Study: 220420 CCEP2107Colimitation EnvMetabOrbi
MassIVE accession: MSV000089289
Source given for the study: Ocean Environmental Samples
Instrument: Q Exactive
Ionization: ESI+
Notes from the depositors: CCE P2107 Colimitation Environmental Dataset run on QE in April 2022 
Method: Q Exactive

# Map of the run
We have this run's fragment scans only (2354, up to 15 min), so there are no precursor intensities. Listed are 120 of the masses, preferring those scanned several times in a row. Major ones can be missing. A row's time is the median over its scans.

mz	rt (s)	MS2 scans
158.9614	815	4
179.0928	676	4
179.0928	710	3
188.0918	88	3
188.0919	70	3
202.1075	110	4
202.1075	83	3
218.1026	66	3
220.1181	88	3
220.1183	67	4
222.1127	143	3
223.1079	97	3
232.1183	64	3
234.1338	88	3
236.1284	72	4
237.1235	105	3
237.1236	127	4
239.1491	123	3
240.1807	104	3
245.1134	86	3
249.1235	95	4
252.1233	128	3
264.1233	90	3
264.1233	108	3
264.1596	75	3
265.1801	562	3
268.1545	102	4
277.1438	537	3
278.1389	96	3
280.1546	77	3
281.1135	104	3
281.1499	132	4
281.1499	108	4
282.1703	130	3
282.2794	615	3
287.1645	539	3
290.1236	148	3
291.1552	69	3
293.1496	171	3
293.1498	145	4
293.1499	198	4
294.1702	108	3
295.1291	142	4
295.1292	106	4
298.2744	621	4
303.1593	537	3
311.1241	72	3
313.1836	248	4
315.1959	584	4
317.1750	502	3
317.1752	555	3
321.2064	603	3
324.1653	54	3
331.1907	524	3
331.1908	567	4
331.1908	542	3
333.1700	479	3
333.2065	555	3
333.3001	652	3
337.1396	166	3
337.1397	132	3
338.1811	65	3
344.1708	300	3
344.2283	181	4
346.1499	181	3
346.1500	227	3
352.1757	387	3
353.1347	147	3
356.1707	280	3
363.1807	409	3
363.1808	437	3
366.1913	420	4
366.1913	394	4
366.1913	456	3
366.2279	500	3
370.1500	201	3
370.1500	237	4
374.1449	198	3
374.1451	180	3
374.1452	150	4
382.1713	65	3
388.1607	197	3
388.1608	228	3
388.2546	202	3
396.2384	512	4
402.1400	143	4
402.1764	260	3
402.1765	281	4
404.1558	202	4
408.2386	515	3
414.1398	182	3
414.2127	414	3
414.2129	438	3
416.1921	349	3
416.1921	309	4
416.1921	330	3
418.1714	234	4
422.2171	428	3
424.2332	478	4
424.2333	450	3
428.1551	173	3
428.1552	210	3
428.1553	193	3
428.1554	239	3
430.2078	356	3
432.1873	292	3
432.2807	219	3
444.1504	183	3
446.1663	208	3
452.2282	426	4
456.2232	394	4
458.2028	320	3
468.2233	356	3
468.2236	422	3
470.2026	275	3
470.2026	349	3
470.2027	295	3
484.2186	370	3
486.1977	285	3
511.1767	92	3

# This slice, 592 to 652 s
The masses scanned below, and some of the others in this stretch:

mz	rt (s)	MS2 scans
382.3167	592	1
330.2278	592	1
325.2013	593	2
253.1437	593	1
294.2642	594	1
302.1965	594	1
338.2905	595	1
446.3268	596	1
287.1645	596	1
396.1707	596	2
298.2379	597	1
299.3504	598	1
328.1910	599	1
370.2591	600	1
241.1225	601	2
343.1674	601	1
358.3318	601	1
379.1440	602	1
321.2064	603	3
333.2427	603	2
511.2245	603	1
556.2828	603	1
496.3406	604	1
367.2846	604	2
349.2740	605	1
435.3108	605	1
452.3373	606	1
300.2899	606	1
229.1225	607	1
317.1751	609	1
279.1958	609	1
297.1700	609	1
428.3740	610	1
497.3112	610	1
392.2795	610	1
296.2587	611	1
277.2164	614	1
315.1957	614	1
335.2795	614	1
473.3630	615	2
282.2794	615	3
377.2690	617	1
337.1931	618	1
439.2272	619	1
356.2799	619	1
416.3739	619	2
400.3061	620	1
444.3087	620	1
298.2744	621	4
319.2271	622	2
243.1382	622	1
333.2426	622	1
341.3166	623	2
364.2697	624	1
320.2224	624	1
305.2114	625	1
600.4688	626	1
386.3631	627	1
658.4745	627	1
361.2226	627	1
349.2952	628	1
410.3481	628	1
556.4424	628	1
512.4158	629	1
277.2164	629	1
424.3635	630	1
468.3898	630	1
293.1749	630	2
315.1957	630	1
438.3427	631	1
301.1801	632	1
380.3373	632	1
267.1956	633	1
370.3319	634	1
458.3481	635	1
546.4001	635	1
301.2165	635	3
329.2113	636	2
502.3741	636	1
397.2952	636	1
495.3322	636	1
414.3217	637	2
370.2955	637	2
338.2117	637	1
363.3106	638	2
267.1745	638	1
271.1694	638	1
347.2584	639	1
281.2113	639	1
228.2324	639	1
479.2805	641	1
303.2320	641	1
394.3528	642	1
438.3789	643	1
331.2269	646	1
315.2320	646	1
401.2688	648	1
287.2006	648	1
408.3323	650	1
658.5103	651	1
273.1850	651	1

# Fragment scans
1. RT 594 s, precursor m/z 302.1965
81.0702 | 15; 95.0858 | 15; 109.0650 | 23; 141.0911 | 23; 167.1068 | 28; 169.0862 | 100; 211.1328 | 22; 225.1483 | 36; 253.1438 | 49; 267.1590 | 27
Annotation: Ion C15H28NO5+, likely [M+NH4]+ of C15H24O5; structure open.
Peak formulas, by exact mass:
- 81.0702 C6H9+
- 95.0858 C7H11+
- 109.0650 C7H9O+
- 141.0911 C8H13O2+
- 167.1068 C10H15O2+
- 169.0862 C9H13O3+
- 211.1328 C12H19O3+
- 225.1483 C13H21O3+
- 253.1438 C14H21O4+
- 267.1590 C15H23O4+

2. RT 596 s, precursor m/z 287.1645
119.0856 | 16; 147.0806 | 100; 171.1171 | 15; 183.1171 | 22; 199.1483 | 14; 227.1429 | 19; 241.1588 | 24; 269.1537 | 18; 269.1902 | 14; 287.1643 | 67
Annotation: Composition C18H23O3+; not identified further.
Peak formulas, by exact mass:
- 119.0856 C9H11+
- 147.0806 C10H11O+
- 171.1171 C13H15+
- 183.1171 C14H15+
- 199.1483 C15H19+
- 227.1429 C16H19O+
- 241.1588 C17H21O+
- 269.1537 C18H21O2+
- 287.1643 C18H23O3+ (precursor)

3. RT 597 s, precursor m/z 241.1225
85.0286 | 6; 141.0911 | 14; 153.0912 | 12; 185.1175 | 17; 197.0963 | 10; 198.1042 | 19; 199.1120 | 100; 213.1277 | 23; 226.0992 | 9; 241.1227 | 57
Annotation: Composition C16H17O2+; not identified further.
Peak formulas, by exact mass:
- 85.0286 C4H5O2+
- 141.0911 C8H13O2+
- 153.0912 C9H13O2+
- 197.0963 C14H13O+
- 198.1042 C14H14O+•
- 199.1120 C14H15O+
- 213.1277 C15H17O+
- 241.1227 C16H17O2+ (precursor)

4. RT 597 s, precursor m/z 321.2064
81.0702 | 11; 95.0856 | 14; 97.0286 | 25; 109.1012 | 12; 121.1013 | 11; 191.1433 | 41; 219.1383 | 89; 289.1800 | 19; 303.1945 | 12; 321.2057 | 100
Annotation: Composition C19H29O4+; not identified further.
Peak formulas, by exact mass:
- 81.0702 C6H9+
- 95.0856 C7H11+
- 97.0286 C5H5O2+
- 109.1012 C8H13+
- 191.1433 C13H19O+
- 219.1383 C14H19O2+
- 289.1800 C18H25O3+
- 321.2057 C19H29O4+ (precursor)

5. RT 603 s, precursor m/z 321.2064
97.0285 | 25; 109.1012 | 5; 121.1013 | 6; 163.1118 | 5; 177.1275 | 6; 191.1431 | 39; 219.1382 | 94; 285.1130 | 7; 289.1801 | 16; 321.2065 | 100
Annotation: Composition C19H29O4+; not identified further.
Peak formulas, by exact mass:
- 97.0285 C5H5O2+
- 109.1012 C8H13+
- 163.1118 C11H15O+
- 177.1275 C12H17O+
- 191.1431 C13H19O+
- 219.1382 C14H19O2+
- 289.1801 C18H25O3+
- 321.2065 C19H29O4+ (precursor)

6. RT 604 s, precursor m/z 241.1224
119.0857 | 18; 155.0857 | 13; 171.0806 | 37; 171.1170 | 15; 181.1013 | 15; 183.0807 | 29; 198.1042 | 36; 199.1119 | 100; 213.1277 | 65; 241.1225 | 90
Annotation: Composition C16H17O2+; not identified further.
Peak formulas, by exact mass:
- 119.0857 C9H11+
- 155.0857 C12H11+
- 171.0806 C12H11O+
- 171.1170 C13H15+
- 181.1013 C14H13+
- 183.0807 C13H11O+
- 198.1042 C14H14O+•
- 199.1119 C14H15O+
- 213.1277 C15H17O+
- 241.1225 C16H17O2+ (precursor)

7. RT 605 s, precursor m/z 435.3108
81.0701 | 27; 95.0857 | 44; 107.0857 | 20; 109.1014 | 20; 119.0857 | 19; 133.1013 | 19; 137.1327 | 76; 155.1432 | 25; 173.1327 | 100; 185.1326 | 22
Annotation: Composition C26H43O5+; not identified further.
Peak formulas, by exact mass:
- 81.0701 C6H9+
- 95.0857 C7H11+
- 107.0857 C8H11+
- 109.1014 C8H13+
- 119.0857 C9H11+
- 137.1327 C10H17+
- 155.1432 C10H19O+
- 173.1327 C13H17+
- 185.1326 C14H17+

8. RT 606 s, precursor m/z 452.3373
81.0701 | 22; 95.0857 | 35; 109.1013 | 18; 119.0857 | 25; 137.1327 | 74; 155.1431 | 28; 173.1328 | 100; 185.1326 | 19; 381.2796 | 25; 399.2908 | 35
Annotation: Composition C26H46NO5+; not identified further.
Peak formulas, by exact mass:
- 81.0701 C6H9+
- 95.0857 C7H11+
- 109.1013 C8H13+
- 119.0857 C9H11+
- 137.1327 C10H17+
- 155.1431 C10H19O+
- 173.1328 C13H17+
- 185.1326 C14H17+
- 381.2796 C26H37O2+
- 399.2908 C26H39O3+

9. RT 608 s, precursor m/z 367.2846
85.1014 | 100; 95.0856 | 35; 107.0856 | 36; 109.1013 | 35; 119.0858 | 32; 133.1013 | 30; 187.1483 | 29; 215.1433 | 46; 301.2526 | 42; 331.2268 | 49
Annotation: Ion C22H39O4+, likely [M+H]+ of C22H38O4; structure open.
Peak formulas, by exact mass:
- 85.1014 C6H13+
- 95.0856 C7H11+
- 107.0856 C8H11+
- 109.1013 C8H13+
- 119.0858 C9H11+
- 187.1483 C14H19+
- 301.2526 C21H33O+

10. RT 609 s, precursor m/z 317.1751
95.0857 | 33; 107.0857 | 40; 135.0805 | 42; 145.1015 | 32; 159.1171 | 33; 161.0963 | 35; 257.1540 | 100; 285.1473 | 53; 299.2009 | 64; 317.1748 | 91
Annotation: Composition C19H25O4+; not identified further.
Peak formulas, by exact mass:
- 95.0857 C7H11+
- 107.0857 C8H11+
- 159.1171 C12H15+
- 161.0963 C11H13O+
- 257.1540 C17H21O2+
- 317.1748 C19H25O4+ (precursor)

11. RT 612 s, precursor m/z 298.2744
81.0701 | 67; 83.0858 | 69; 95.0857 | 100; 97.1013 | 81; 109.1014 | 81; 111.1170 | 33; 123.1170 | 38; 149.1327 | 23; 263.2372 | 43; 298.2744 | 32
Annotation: Composition C18H36NO2+; not identified further.
Peak formulas, by exact mass:
- 81.0701 C6H9+
- 83.0858 C6H11+
- 95.0857 C7H11+
- 97.1013 C7H13+
- 109.1014 C8H13+
- 111.1170 C8H15+
- 123.1170 C9H15+
- 149.1327 C11H17+
- 263.2372 C18H31O+
- 298.2744 C18H36NO2+ (precursor)

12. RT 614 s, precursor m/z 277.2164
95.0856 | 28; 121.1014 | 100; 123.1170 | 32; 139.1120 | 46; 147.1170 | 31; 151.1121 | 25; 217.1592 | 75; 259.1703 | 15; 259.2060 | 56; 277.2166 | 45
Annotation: Composition C18H29O2+; not identified further. Possibly formed in the source.
Peak formulas, by exact mass:
- 95.0856 C7H11+
- 123.1170 C9H15+
- 139.1120 C9H15O+
- 147.1170 C11H15+
- 151.1121 C10H15O+
- 217.1592 C15H21O+
- 259.2060 C18H27O+
- 277.2166 C18H29O2+ (precursor)

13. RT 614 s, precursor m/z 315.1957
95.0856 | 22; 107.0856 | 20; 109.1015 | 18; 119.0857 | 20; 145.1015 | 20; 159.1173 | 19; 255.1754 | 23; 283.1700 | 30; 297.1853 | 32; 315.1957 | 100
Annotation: Composition C20H27O3+; not identified further.
Peak formulas, by exact mass:
- 95.0856 C7H11+
- 107.0856 C8H11+
- 109.1015 C8H13+
- 119.0857 C9H11+
- 159.1173 C12H15+
- 255.1754 C18H23O+
- 283.1700 C19H23O2+
- 297.1853 C20H25O2+
- 315.1957 C20H27O3+ (precursor)

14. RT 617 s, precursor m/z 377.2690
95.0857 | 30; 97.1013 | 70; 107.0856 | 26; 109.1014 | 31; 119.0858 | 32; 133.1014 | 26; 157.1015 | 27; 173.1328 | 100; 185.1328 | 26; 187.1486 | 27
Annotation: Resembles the [M+H]+ spectrum of terpestacin (CC1=CCC2(C)C(=O)C(=O)C(=C(C)CO)C2CCC(C)C(O)CCC(C)=CCC1, m/z 403.2843); the precursor differs by -C2H2. So [M+H]+ of C23H36O4. The scaffold is a hypothesis.
Peak formulas, by exact mass:
- 95.0857 C7H11+
- 97.1013 C7H13+
- 107.0856 C8H11+
- 109.1014 C8H13+
- 119.0858 C9H11+
- 157.1015 C12H13+
- 173.1328 C13H17+
- 185.1328 C14H17+

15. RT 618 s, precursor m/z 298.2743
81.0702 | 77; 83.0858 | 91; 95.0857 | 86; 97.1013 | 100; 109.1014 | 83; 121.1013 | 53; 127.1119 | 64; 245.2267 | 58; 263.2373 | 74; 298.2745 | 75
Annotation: Composition C18H36NO2+; not identified further.
Peak formulas, by exact mass:
- 81.0702 C6H9+
- 83.0858 C6H11+
- 95.0857 C7H11+
- 97.1013 C7H13+
- 109.1014 C8H13+
- 127.1119 C8H15O+
- 245.2267 C18H29+
- 263.2373 C18H31O+
- 298.2745 C18H36NO2+ (precursor)

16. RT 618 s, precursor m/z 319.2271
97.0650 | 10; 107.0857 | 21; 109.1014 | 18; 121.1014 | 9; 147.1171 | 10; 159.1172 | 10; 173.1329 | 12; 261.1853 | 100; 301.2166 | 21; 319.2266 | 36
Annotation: Composition C20H31O3+; not identified further.
Peak formulas, by exact mass:
- 97.0650 C6H9O+
- 107.0857 C8H11+
- 109.1014 C8H13+
- 147.1171 C11H15+
- 159.1172 C12H15+
- 173.1329 C13H17+
- 261.1853 C17H25O2+
- 301.2166 C20H29O2+
- 319.2266 C20H31O3+ (precursor)

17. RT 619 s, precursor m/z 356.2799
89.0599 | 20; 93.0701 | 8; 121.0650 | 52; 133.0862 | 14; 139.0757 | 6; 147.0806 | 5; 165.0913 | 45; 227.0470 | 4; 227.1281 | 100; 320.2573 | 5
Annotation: Ion C20H38NO4+, likely [M+NH4]+ of C20H34O4; structure open.
Peak formulas, by exact mass:
- 93.0701 C7H9+
- 121.0650 C8H9O+
- 139.0757 C8H11O2+
- 147.0806 C10H11O+
- 165.0913 C10H13O2+
- 227.1281 C12H19O4+
Structure candidates for C20H34O4 [M+NH4]+, most likely first:
- CC(C)(C)CC(C)(C)c1ccc(OCCOCCOCCO)cc1, p=0.49
- other, p=0.51

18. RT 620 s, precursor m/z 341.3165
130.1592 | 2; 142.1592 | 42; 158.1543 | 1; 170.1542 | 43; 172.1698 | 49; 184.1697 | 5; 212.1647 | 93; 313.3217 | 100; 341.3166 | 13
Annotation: Ion C20H41N2O2+, likely [M+H]+ of C20H40N2O2; structure open.
Peak formulas, by exact mass:
- 142.1592 C9H20N+
- 170.1542 C10H20NO+
- 172.1698 C10H22NO+
- 184.1697 C11H22NO+
- 212.1647 C12H22NO2+
- 313.3217 C19H41N2O+
- 341.3166 C20H41N2O2+ (precursor)

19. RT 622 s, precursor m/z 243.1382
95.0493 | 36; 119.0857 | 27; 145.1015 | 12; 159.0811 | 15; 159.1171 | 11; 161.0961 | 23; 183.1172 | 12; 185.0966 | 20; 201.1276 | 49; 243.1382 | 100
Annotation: Composition C16H19O2+; not identified further.
Peak formulas, by exact mass:
- 95.0493 C6H7O+
- 119.0857 C9H11+
- 159.0811 C11H11O+
- 159.1171 C12H15+
- 161.0961 C11H13O+
- 183.1172 C14H15+
- 185.0966 C13H13O+
- 201.1276 C14H17O+
- 243.1382 C16H19O2+ (precursor)

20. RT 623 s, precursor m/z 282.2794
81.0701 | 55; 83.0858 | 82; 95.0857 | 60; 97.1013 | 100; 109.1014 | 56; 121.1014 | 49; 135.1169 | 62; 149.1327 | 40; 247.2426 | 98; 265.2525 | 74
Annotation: Tentative: FA 18:1 amide (C18H35NO, [M+H]+).
Peak formulas, by exact mass:
- 81.0701 C6H9+
- 83.0858 C6H11+
- 95.0857 C7H11+
- 97.1013 C7H13+
- 109.1014 C8H13+
- 135.1169 C10H15+
- 149.1327 C11H17+
- 247.2426 C18H31+
- 265.2525 C18H33O+

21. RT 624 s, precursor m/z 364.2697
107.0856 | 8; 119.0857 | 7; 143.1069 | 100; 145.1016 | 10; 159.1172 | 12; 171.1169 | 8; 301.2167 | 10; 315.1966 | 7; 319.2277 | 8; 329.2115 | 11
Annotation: Ion C18H38NO6+, likely [M+NH4]+ of C18H34O6; structure open.
Peak formulas, by exact mass:
- 107.0856 C8H11+
- 119.0857 C9H11+
- 143.1069 C8H15O2+
- 159.1172 C12H15+
- 171.1169 C13H15+

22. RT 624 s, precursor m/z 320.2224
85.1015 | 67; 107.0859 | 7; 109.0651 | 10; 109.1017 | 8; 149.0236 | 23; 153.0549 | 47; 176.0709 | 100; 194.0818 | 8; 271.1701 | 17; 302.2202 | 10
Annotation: Composition C19H30NO3+; not identified further.
Peak formulas, by exact mass:
- 85.1015 C6H13+
- 107.0859 C8H11+
- 109.0651 C7H9O+
- 109.1017 C8H13+
- 149.0236 C8H5O3+
- 153.0549 C8H9O3+
- 176.0709 C10H10NO2+
- 194.0818 C10H12NO3+
- 271.1701 C18H23O2+

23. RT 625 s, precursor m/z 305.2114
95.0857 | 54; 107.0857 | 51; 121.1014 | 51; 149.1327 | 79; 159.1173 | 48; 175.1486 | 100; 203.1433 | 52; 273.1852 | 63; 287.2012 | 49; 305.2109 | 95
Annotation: Ion C19H29O3+, likely [M+H]+ of C19H28O3; structure open.
Peak formulas, by exact mass:
- 95.0857 C7H11+
- 107.0857 C8H11+
- 149.1327 C11H17+
- 159.1173 C12H15+
- 175.1486 C13H19+
- 203.1433 C14H19O+
- 273.1852 C18H25O2+
- 287.2012 C19H27O2+
- 305.2109 C19H29O3+ (precursor)

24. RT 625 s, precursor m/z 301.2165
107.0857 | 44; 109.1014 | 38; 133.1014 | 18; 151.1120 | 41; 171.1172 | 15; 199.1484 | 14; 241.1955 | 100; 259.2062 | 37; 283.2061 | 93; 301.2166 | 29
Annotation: Composition C20H29O2+; not identified further.
Peak formulas, by exact mass:
- 107.0857 C8H11+
- 109.1014 C8H13+
- 151.1120 C10H15O+
- 171.1172 C13H15+
- 199.1484 C15H19+
- 241.1955 C18H25+
- 259.2062 C18H27O+
- 283.2061 C20H27O+
- 301.2166 C20H29O2+ (precursor)

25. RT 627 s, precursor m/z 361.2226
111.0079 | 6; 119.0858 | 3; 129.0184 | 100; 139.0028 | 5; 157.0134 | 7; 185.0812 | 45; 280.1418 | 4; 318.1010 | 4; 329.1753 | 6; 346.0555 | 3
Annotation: [M+H]+ of C18H32O7: Tributyl citrate, CCCCOC(=O)CC(O)(CC(=O)OCCCC)C(=O)OCCCC, or an isomer much like it.
Peak formulas, by exact mass:
- 111.0079 C5H3O3+
- 129.0184 C5H5O4+
- 157.0134 C6H5O5+
- 185.0812 C9H13O4+
Structure candidates for C18H32O7 [M+H]+, most likely first:
- Tributyl citrate, CCCCOC(=O)CC(O)(CC(=O)OCCCC)C(=O)OCCCC, p=0.29
- tris(2-methylpropyl) 2-hydroxypropane-1,2,3-tricarboxylate, CC(C)COC(=O)CC(O)(CC(=O)OCC(C)C)C(=O)OCC(C)C, p=0.04
- other, p=0.67

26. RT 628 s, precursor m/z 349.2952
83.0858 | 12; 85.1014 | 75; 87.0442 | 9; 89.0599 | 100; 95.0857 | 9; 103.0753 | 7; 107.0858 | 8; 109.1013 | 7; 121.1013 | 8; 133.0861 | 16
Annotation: Ion C19H41O5+, likely [M+H]+ of C19H40O5; structure open.
Peak formulas, by exact mass:
- 83.0858 C6H11+
- 85.1014 C6H13+
- 87.0442 C4H7O2+
- 95.0857 C7H11+
- 103.0753 C5H11O2+
- 107.0858 C8H11+
- 109.1013 C8H13+
Structure candidates for C19H40O5 [M+H]+, most likely first:
- 2-[2-[2-(2-undecoxyethoxy)ethoxy]ethoxy]ethanol, CCCCCCCCCCCOCCOCCOCCOCCO, p=0.11
- other, p=0.89

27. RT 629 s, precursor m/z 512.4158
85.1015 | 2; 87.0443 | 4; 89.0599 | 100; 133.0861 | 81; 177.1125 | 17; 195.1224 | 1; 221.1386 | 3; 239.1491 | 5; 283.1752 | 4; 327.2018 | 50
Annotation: Ion C26H58NO8+, likely [M+NH4]+ of C26H54O8; structure open. Likely class: Organooxygen compounds.
Peak formulas, by exact mass:
- 89.0599 C4H9O2+
- 177.1125 C8H17O4+
- 239.1491 C10H23O6+
- 283.1752 C12H27O7+
- 327.2018 C14H31O8+

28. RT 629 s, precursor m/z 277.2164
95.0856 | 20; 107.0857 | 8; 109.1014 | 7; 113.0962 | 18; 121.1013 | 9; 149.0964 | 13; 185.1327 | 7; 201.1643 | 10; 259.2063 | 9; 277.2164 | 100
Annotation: Composition C18H29O2+; not identified further.
Peak formulas, by exact mass:
- 95.0856 C7H11+
- 107.0857 C8H11+
- 109.1014 C8H13+
- 113.0962 C7H13O+
- 149.0964 C10H13O+
- 201.1643 C15H21+
- 259.2063 C18H27O+
- 277.2164 C18H29O2+ (precursor)

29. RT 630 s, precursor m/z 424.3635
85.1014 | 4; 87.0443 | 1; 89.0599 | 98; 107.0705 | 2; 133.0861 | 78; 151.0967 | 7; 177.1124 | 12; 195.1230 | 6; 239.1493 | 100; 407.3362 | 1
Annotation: [M+NH4]+ of C22H46O6: Laureth-5, CCCCCCCCCCCCOCCOCCOCCOCCOCCO, or an isomer much like it.
Peak formulas, by exact mass:
- 151.0967 C6H15O4+
- 195.1230 C8H19O5+
- 239.1493 C10H23O6+
Structure candidates for C22H46O6 [M+NH4]+, most likely first:
- Laureth-5, CCCCCCCCCCCCOCCOCCOCCOCCOCCO, p=0.49
- other, p=0.51

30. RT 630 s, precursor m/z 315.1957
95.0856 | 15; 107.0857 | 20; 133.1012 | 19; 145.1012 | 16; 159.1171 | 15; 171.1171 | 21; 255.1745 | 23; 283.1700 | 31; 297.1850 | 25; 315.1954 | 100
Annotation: Composition C20H27O3+; not identified further.
Peak formulas, by exact mass:
- 95.0856 C7H11+
- 107.0857 C8H11+
- 159.1171 C12H15+
- 171.1171 C13H15+
- 255.1745 C18H23O+
- 283.1700 C19H23O2+
- 297.1850 C20H25O2+
- 315.1954 C20H27O3+ (precursor)

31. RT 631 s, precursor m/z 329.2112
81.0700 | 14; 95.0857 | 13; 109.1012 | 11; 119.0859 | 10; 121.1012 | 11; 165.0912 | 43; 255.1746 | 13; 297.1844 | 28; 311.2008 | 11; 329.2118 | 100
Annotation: Composition C21H29O3+; not identified further.
Peak formulas, by exact mass:
- 81.0700 C6H9+
- 95.0857 C7H11+
- 109.1012 C8H13+
- 119.0859 C9H11+
- 165.0912 C10H13O2+
- 255.1746 C18H23O+
- 297.1844 C20H25O2+
- 311.2008 C21H27O2+
- 329.2118 C21H29O3+ (precursor)

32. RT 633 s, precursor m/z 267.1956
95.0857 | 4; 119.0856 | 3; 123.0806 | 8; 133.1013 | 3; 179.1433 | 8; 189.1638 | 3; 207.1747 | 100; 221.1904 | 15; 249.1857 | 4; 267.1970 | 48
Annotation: Composition C16H27O3+; not identified further.
Peak formulas, by exact mass:
- 123.0806 C8H11O+
- 179.1433 C12H19O+
- 207.1747 C14H23O+
- 221.1904 C15H25O+
- 249.1857 C16H25O2+
- 267.1970 C16H27O3+ (precursor)

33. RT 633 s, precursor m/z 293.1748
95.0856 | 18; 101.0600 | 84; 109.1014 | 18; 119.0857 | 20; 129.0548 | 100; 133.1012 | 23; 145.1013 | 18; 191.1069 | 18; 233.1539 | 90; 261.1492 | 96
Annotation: Ion C17H25O4+, likely [M+H]+ of C17H24O4; structure open.
Peak formulas, by exact mass:
- 95.0856 C7H11+
- 101.0600 C5H9O2+
- 109.1014 C8H13+
- 119.0857 C9H11+
- 129.0548 C6H9O3+
- 191.1069 C12H15O2+
- 233.1539 C15H21O2+
- 261.1492 C16H21O3+
Structure candidates for C17H24O4 [M+H]+, most likely first:
- COC(=O)CCCC(=O)c1cc(C(C)C)c(OC)cc1C, p=0.11
- methyl 5-(4-ethoxy-2,3,6-trimethylphenyl)-5-oxopentanoate, CCOc1cc(C)c(C(=O)CCCC(=O)OC)c(C)c1C, p=0.06
- other, p=0.83

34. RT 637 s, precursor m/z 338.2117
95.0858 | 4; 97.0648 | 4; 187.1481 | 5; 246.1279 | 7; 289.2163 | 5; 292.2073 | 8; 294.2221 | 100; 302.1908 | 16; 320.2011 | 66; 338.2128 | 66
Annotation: Composition C22H28NO2+; not identified further.
Peak formulas, by exact mass:
- 95.0858 C7H11+
- 97.0648 C6H9O+
- 187.1481 C14H19+
- 292.2073 C21H26N+
- 294.2221 C21H28N+
- 302.1908 C22H24N+
- 320.2011 C22H26NO+
- 338.2128 C22H28NO2+ (precursor)

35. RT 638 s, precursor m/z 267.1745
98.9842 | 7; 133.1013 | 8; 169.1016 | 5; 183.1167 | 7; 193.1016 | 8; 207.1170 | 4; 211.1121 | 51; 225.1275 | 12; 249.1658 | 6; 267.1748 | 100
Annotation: Composition C19H23O+; not identified further.
Peak formulas, by exact mass:
- 169.1016 C13H13+
- 183.1167 C14H15+
- 193.1016 C15H13+
- 207.1170 C16H15+
- 211.1121 C15H15O+
- 225.1275 C16H17O+
- 267.1748 C19H23O+ (precursor)

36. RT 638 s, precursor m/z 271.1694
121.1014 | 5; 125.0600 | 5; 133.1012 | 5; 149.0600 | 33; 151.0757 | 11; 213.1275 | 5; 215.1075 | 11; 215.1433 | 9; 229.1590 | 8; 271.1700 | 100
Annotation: Composition C18H23O2+; not identified further.
Peak formulas, by exact mass:
- 125.0600 C7H9O2+
- 149.0600 C9H9O2+
- 151.0757 C9H11O2+
- 213.1275 C15H17O+
- 215.1075 C14H15O2+
- 215.1433 C15H19O+
- 229.1590 C16H21O+
- 271.1700 C18H23O2+ (precursor)

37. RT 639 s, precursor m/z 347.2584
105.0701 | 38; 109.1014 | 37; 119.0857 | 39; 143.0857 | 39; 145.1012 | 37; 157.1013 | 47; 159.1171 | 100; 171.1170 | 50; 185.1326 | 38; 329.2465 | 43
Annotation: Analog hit: Iloprost | CC#CCC(C)C(O)C=CC1C(O)CC2CC(=CCCCC(=O)O)CC21 | [M+H-H2O]+ | delta +4.0313 | +H4. Ion formula C22H35O3+. Treat the relationship as a lead only.
Peak formulas, by exact mass:
- 105.0701 C8H9+
- 109.1014 C8H13+
- 119.0857 C9H11+
- 143.0857 C11H11+
- 157.1013 C12H13+
- 159.1171 C12H15+
- 171.1170 C13H15+
- 185.1326 C14H17+

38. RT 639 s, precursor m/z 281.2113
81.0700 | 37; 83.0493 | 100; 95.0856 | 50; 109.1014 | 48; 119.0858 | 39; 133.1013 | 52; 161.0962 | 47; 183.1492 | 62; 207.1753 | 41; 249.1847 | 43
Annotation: Composition C17H29O3+; not identified further.
Peak formulas, by exact mass:
- 81.0700 C6H9+
- 83.0493 C5H7O+
- 95.0856 C7H11+
- 109.1014 C8H13+
- 119.0858 C9H11+
- 207.1753 C14H23O+
- 249.1847 C16H25O2+

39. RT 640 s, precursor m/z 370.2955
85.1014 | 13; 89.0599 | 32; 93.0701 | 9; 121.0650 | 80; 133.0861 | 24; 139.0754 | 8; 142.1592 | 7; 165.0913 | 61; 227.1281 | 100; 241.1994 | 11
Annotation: Composition C21H40NO4+; not identified further. Likely class: Phenol ethers.
Peak formulas, by exact mass:
- 85.1014 C6H13+
- 93.0701 C7H9+
- 121.0650 C8H9O+
- 139.0754 C8H11O2+
- 165.0913 C10H13O2+
- 227.1281 C12H19O4+

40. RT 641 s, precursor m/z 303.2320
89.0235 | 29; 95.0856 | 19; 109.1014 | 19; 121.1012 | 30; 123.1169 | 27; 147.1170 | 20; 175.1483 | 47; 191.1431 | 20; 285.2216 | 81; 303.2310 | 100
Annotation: Composition C20H31O2+; not identified further.
Peak formulas, by exact mass:
- 95.0856 C7H11+
- 109.1014 C8H13+
- 123.1169 C9H15+
- 147.1170 C11H15+
- 175.1483 C13H19+
- 191.1431 C13H19O+
- 285.2216 C20H29O+
- 303.2310 C20H31O2+ (precursor)

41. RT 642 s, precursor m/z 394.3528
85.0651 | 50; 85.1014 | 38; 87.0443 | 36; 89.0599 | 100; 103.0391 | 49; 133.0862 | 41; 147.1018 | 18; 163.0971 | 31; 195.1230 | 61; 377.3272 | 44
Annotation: Ion C21H48NO5+, likely [M+NH4]+ of C21H44O5; structure open.
Peak formulas, by exact mass:
- 85.0651 C5H9O+
- 85.1014 C6H13+
- 87.0443 C4H7O2+
- 103.0391 C4H7O3+
- 147.1018 C7H15O3+
- 163.0971 C7H15O4+
- 195.1230 C8H19O5+
- 377.3272 C21H45O5+
Structure candidates for C21H44O5 [M+NH4]+, most likely first:
- 2-[2-[2-(2-tridecoxyethoxy)ethoxy]ethoxy]ethanol, CCCCCCCCCCCCCOCCOCCOCCOCCO, p=0.39
- 2-[2-[2-[2-(11-methyldodecoxy)ethoxy]ethoxy]ethoxy]ethanol, CC(C)CCCCCCCCCCOCCOCCOCCOCCO, p=0.11
- CCCCCCCCCC(C)CCOCCOCCOCCOCCO (in silico), p=0.03
- other, p=0.47

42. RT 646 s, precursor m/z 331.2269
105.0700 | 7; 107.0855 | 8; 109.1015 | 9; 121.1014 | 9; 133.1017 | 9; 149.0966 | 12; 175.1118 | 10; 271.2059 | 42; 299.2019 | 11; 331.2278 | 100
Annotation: Level 3: related to the [M+H]+ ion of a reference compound, CC(=O)OCC(=CC(=O)O)CCC1=C(C)CC(=O)C2C(C)(C)CCCC12C, with -CH2O2 (-46.0055 Da). Formula C21H30O3, [M+H]+. Treat the relationship as a lead only.
Peak formulas, by exact mass:
- 105.0700 C8H9+
- 107.0855 C8H11+
- 109.1015 C8H13+
- 149.0966 C10H13O+
- 271.2059 C19H27O+
- 299.2019 C20H27O2+
- 331.2278 C21H31O3+ (precursor)

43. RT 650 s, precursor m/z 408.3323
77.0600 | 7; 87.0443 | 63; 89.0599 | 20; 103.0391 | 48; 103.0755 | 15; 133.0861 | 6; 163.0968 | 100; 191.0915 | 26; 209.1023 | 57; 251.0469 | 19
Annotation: Ion C21H46NO6+, likely [M+NH4]+ of C21H42O6; structure open.
Peak formulas, by exact mass:
- 77.0600 C3H9O2+
- 87.0443 C4H7O2+
- 103.0391 C4H7O3+
- 103.0755 C5H11O2+
- 163.0968 C7H15O4+
- 191.0915 C8H15O5+
- 209.1023 C8H17O6+

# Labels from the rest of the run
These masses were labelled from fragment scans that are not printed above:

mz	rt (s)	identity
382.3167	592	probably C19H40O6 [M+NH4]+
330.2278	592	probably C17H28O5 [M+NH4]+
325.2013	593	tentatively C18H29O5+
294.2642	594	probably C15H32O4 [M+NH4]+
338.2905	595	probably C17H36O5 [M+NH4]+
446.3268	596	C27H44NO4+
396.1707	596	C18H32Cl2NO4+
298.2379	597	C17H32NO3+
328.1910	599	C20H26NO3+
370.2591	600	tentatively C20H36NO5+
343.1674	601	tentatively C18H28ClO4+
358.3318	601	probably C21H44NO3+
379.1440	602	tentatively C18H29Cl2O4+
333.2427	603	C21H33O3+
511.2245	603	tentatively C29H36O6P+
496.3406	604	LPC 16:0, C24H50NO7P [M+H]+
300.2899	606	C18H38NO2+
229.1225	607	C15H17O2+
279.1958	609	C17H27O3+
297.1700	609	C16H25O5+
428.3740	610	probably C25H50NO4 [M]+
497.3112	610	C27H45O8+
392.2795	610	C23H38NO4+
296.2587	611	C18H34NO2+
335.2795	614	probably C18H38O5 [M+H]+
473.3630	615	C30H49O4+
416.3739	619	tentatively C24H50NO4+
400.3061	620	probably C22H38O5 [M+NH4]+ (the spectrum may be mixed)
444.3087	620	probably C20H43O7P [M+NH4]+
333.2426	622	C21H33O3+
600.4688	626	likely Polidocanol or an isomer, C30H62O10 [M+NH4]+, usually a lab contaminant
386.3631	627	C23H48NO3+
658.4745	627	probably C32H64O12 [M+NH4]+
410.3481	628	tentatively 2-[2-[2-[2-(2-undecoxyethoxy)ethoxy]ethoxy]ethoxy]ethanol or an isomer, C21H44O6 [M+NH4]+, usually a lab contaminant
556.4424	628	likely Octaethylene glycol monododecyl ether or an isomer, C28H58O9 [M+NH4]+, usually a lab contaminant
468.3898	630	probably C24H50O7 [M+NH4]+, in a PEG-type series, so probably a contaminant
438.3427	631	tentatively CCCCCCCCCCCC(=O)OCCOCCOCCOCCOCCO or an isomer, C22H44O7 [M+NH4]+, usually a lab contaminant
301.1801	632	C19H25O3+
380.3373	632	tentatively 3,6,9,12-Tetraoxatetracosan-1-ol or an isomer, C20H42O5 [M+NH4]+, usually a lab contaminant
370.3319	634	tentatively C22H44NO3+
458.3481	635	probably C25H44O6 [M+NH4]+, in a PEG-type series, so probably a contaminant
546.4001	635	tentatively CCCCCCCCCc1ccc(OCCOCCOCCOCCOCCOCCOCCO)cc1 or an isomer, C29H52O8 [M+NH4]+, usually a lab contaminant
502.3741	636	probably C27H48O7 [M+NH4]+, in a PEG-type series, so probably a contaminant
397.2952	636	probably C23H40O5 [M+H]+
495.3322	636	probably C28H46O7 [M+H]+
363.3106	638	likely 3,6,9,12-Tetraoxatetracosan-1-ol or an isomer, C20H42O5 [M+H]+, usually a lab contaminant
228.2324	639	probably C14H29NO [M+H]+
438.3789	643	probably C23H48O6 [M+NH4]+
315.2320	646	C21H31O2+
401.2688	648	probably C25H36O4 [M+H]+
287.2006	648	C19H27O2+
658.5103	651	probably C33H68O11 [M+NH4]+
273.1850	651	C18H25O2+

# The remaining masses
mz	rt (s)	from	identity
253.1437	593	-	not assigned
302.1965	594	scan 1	probably C15H24O5 [M+NH4]+
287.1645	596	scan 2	C18H23O3+
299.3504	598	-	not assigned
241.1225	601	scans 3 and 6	C16H17O2+
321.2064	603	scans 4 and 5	C19H29O4+
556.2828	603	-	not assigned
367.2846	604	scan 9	probably C22H38O4 [M+H]+
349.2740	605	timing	probably [M+H-H2O]+ of the molecule that gives 367.2846 (C22H38O4)
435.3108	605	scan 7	C26H43O5+
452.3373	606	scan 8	C26H46NO5+
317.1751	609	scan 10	C19H25O4+
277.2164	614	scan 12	C18H29O2+
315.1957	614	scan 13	C20H27O3+
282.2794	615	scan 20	tentatively FA 18:1 amide or an isomer, C18H35NO [M+H]+, usually a lab contaminant
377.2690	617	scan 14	probably C23H36O4 [M+H]+
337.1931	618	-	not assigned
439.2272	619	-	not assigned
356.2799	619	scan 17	probably C20H34O4 [M+NH4]+
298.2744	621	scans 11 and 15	C18H36NO2+
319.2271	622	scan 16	C20H31O3+
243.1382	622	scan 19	C16H19O2+
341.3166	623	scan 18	probably C20H40N2O2 [M+H]+
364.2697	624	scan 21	probably C18H34O6 [M+NH4]+
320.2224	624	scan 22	C19H30NO3+
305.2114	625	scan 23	probably C19H28O3 [M+H]+
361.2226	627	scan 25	Tributyl citrate or an isomer, C18H32O7 [M+H]+, usually a lab contaminant
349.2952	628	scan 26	probably C19H40O5 [M+H]+
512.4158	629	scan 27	probably C26H54O8 [M+NH4]+, in a PEG-type series, so probably a contaminant
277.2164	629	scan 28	C18H29O2+
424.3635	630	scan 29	Laureth-5 or an isomer, C22H46O6 [M+NH4]+, usually a lab contaminant
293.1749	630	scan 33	probably C17H24O4 [M+H]+
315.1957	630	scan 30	C20H27O3+
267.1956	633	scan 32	C16H27O3+
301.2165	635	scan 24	C20H29O2+
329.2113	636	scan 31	C21H29O3+
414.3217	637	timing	probably [M+NH4]+ of the molecule that gives 397.2952 (C23H40O5)
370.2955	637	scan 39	C21H40NO4+, in a PEG-type series, so probably a contaminant
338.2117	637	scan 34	C22H28NO2+
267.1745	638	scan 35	C19H23O+
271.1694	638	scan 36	C18H23O2+
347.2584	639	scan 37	C22H35O3+
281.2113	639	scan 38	C17H29O3+
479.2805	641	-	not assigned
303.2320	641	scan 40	C20H31O2+
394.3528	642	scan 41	probably C21H44O5 [M+NH4]+
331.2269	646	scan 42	probably C21H30O3 [M+H]+
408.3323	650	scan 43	probably C21H42O6 [M+NH4]+

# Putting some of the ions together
- At 604 s, 2 masses probably come from one molecule, C22H38O4: 367.2846 [M+H]+ and 349.2740 [M+H-H2O]+.
- At 636 s, 2 masses probably come from one molecule, C23H40O5: 397.2952 [M+H]+ and 414.3217 [M+NH4]+.